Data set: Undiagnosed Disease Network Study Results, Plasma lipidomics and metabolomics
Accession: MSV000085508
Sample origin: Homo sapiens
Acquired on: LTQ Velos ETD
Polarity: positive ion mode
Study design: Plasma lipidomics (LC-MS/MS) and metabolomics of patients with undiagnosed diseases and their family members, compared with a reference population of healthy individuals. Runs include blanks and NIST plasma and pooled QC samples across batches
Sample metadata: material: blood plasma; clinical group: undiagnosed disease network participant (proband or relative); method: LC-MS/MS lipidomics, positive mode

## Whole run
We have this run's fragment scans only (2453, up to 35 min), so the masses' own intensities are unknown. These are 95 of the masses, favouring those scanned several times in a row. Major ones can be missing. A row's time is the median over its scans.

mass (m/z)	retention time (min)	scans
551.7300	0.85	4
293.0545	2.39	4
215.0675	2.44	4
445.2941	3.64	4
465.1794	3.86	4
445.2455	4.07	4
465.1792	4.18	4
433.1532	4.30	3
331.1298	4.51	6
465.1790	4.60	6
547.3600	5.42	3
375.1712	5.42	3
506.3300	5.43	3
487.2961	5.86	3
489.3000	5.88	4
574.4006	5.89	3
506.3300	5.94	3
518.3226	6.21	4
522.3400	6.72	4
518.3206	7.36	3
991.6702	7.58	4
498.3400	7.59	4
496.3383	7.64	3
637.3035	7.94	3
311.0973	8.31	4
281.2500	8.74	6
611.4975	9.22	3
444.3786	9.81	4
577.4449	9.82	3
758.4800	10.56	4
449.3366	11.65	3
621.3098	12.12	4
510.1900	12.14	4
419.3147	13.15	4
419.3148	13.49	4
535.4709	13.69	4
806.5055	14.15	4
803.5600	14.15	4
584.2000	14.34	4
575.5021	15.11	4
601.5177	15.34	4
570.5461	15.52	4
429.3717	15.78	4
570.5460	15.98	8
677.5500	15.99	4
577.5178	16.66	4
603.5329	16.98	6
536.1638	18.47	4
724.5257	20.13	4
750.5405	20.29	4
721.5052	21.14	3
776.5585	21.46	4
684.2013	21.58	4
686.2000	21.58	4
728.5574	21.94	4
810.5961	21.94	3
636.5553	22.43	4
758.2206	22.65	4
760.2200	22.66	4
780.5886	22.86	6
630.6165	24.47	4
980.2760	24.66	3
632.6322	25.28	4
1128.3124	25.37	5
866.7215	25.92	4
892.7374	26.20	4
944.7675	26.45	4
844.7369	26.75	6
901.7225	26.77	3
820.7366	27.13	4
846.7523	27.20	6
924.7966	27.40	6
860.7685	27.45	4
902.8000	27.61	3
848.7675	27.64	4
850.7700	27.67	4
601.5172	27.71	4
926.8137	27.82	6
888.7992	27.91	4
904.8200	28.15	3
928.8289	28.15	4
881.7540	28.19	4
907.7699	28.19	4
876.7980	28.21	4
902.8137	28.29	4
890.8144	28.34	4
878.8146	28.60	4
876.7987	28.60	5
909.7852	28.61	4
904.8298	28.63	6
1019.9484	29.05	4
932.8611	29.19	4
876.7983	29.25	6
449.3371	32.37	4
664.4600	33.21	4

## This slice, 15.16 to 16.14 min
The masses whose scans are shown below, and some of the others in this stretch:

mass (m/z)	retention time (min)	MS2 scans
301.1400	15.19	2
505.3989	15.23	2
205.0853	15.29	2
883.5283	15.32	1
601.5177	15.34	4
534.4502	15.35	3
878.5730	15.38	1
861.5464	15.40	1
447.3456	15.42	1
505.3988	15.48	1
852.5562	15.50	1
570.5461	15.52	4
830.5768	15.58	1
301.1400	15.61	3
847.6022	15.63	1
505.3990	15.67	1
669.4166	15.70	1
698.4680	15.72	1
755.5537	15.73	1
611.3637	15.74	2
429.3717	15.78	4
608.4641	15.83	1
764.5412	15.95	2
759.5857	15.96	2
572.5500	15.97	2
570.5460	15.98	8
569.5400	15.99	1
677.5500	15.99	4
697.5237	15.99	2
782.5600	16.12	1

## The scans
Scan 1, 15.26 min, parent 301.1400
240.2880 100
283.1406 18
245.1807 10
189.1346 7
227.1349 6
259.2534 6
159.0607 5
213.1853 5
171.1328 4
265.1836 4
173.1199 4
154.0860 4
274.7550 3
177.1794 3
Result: Ion formula C16H22NaO4+; adduct and structure open. This ion alone may not settle the call.

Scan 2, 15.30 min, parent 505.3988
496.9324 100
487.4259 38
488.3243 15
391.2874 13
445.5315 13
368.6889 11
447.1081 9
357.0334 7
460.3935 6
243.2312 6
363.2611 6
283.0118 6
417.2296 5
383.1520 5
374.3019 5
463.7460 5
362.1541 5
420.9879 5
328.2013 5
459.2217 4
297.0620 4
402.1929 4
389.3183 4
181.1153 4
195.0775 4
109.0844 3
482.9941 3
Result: Tentative composition C30H53N2O4+. A better scan would help confirm this. Some main peaks are unassigned, so the spectrum may be mixed.

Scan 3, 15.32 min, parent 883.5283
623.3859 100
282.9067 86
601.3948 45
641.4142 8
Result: Tentative composition C45H81NaO13P+. A better scan would help confirm this.

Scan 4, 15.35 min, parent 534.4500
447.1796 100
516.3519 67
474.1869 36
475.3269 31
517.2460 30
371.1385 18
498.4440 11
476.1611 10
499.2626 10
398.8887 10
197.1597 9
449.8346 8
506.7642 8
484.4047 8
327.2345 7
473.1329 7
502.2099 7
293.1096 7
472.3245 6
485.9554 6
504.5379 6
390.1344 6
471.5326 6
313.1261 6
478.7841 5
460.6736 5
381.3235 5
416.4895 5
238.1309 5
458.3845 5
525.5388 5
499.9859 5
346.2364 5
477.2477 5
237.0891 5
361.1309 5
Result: Tentative composition C33H60NO4+. A better scan would help confirm this. Some main peaks are unassigned, so the spectrum may be mixed.

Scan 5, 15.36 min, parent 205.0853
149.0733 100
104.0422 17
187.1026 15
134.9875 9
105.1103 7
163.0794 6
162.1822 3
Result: Tentative composition C12H13O3+. A better scan would help confirm this. Some main peaks are unassigned, so the spectrum may be mixed.

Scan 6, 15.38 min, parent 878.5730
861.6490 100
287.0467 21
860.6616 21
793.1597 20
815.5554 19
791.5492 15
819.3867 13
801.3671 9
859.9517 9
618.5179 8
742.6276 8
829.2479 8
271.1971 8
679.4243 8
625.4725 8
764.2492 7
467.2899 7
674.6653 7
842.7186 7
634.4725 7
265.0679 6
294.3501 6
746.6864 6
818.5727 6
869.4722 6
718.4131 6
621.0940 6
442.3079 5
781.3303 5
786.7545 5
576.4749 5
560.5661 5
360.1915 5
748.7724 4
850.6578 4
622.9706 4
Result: Tentative composition C45H85NO13P+.

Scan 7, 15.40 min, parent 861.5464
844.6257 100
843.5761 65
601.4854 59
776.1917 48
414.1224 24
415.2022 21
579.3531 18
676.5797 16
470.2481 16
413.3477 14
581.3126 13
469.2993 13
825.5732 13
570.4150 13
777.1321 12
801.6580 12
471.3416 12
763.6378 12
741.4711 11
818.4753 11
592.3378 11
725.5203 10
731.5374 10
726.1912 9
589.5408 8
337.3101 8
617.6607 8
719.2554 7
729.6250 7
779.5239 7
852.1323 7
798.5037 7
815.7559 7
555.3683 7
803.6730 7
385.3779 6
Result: Tentative composition C45H82O13P+. This ion alone may not settle the call.

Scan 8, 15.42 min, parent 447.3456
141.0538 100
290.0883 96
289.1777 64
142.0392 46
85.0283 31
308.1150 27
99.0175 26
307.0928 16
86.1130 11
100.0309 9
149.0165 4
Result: Ion C28H47O4+, likely [M+H]+ of C28H46O4; structure open. Some main peaks are unassigned, so the spectrum may be mixed.

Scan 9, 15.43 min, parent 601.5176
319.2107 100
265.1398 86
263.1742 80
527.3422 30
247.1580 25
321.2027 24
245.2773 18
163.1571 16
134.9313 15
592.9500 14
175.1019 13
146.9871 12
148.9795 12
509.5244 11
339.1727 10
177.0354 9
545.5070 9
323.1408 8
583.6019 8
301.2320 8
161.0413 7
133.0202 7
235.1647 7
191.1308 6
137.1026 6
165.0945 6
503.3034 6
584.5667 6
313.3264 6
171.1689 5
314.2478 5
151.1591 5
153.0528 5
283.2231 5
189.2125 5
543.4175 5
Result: Ion formula C39H69O4+; adduct and structure open. A better scan would help confirm this. Some main peaks are unassigned, so the spectrum may be mixed.

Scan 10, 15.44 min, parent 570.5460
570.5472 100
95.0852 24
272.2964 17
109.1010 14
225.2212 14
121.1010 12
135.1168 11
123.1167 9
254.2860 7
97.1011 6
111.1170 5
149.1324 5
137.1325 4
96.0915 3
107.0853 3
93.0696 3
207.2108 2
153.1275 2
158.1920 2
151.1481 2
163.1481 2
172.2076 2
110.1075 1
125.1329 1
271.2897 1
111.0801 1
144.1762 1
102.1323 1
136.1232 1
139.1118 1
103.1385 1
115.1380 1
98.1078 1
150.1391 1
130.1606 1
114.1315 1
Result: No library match. No formula scored well. Fragments with one fitting formula: 163.1481 C12H19+, 153.1275 C10H17O+, 151.1481 C11H19+, 149.1324 C11H17+, 137.1325 C10H17+, 135.1168 C10H15+, 125.1329 C9H17+, 123.1167 C9H15+, 121.1010 C9H13+, 111.1170 C8H15+, 111.0801 C7H11O+, 109.1010 C8H13+, 107.0853 C8H11+, 97.1011 C7H13+, 95.0852 C7H11+, 93.0696 C7H9+.

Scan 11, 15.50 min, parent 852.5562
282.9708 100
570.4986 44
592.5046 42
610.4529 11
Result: Tentative composition C43H83NO13P+. (p = 0.86). Class: Glycerophospholipids. This ion alone may not settle the call.
Assigned peaks:
- 610.4529 C31H64NO10+
- 592.5046 C33H71NO5P+
- 570.4986 C34H69NO3P+

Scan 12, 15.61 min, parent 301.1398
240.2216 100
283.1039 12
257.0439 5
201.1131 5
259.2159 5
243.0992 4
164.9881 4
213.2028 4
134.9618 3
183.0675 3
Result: Tentative composition C16H22NaO4+. A better scan would help confirm this.

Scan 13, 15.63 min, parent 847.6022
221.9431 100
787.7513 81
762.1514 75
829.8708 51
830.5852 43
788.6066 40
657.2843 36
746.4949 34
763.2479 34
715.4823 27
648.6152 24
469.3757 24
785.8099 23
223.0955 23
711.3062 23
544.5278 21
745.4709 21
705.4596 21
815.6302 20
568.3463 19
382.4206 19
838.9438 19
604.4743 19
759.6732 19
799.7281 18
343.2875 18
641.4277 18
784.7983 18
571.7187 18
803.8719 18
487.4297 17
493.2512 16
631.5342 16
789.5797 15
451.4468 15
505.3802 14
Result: Tentative composition C48H83N2O10+. A better scan would help confirm this.

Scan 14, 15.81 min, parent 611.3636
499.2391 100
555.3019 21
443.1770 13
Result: Tentative composition C40H52O3P+. (p = 0.66).
Assigned peaks:
- 555.3019 C36H44O3P+ (loss of C4H8)
- 499.2391 C32H36O3P+ (loss of C8H16)
- 443.1770 C28H28O3P+ (loss of C12H24)
Structure candidates for C40H51O3P [M+H]+, most likely first:
- CC(C)(C)c1ccc(OP(Oc2ccc(-c3ccccc3)cc2)Oc2ccc(C(C)(C)C)cc2C(C)(C)C)c(C(C)(C)C)c1 (in silico) (0.10)
- other (0.90)

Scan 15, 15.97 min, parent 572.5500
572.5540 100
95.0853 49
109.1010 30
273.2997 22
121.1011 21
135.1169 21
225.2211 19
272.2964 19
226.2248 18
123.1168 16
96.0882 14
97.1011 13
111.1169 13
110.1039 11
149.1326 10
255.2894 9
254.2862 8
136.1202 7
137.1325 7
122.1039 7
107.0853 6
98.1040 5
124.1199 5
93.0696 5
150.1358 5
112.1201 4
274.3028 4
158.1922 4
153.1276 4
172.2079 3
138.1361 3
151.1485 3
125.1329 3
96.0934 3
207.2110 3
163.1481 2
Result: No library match. No formula scored well. Fragments with one fitting formula: 153.1276 C10H17O+, 151.1485 C11H19+, 149.1326 C11H17+, 137.1325 C10H17+, 135.1169 C10H15+, 125.1329 C9H17+, 123.1168 C9H15+, 121.1011 C9H13+, 111.1169 C8H15+, 109.1010 C8H13+, 107.0853 C8H11+, 97.1011 C7H13+, 95.0853 C7H11+, 93.0696 C7H9+.

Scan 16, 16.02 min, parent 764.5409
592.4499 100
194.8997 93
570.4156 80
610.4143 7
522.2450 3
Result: Tentative composition C40H79NO10P+. A better scan would help confirm this.

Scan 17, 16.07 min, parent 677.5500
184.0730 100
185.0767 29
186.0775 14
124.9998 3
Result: Likely inorganic or metal-containing ion. A better scan would help confirm this. (p = 0.78)

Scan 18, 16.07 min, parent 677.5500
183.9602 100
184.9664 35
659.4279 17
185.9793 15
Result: Likely inorganic or metal-containing ion. (p = 0.80)

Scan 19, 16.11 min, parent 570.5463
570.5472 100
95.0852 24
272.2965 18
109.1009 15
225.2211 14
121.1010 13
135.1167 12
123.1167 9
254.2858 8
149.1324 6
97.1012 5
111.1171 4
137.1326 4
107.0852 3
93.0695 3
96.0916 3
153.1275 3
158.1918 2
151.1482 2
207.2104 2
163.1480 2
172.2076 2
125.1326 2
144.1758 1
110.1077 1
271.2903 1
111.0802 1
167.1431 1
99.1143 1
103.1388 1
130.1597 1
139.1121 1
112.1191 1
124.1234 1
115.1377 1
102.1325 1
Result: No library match. No formula scored well. Fragments with one fitting formula: 163.1480 C12H19+, 153.1275 C10H17O+, 151.1482 C11H19+, 149.1324 C11H17+, 137.1326 C10H17+, 135.1167 C10H15+, 125.1326 C9H17+, 123.1167 C9H15+, 121.1010 C9H13+, 111.1171 C8H15+, 109.1009 C8H13+, 107.0852 C8H11+, 97.1012 C7H13+, 95.0852 C7H11+, 93.0695 C7H9+.

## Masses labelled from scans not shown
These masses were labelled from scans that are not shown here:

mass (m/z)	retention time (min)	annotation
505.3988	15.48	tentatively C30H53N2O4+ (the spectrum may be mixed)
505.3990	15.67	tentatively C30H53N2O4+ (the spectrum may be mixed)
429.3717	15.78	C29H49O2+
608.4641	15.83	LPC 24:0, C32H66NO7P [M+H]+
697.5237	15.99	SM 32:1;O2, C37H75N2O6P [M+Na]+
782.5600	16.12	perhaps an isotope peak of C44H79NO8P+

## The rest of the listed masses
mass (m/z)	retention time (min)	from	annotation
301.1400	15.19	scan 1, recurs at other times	probably C16H22NaO4+ (perhaps background, or a peak's tail)
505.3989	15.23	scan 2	tentatively C30H53N2O4+ (the spectrum may be mixed)
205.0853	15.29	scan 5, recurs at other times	tentatively C12H13O3+ (the spectrum may be mixed) (perhaps background, or a peak's tail)
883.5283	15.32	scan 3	tentatively C45H81NaO13P+
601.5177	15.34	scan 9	probably C39H69O4+ (the spectrum may be mixed)
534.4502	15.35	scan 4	tentatively C33H60NO4+ (the spectrum may be mixed)
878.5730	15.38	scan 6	tentatively C45H85NO13P+
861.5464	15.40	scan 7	tentatively C45H82O13P+
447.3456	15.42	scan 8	probably C28H46O4 [M+H]+ (the spectrum may be mixed)
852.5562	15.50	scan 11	tentatively C43H83NO13P+
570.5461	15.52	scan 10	not assigned
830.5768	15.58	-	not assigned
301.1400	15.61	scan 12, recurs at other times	tentatively C16H22NaO4+ (perhaps background, or a peak's tail)
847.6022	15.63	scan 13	tentatively C48H83N2O10+
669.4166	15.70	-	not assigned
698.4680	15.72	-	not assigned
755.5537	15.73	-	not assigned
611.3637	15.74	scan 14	tentatively C40H52O3P+
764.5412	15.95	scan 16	tentatively C40H79NO10P+
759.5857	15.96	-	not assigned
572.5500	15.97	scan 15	not assigned
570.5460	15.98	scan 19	not assigned
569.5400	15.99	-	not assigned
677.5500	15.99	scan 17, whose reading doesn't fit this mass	not assigned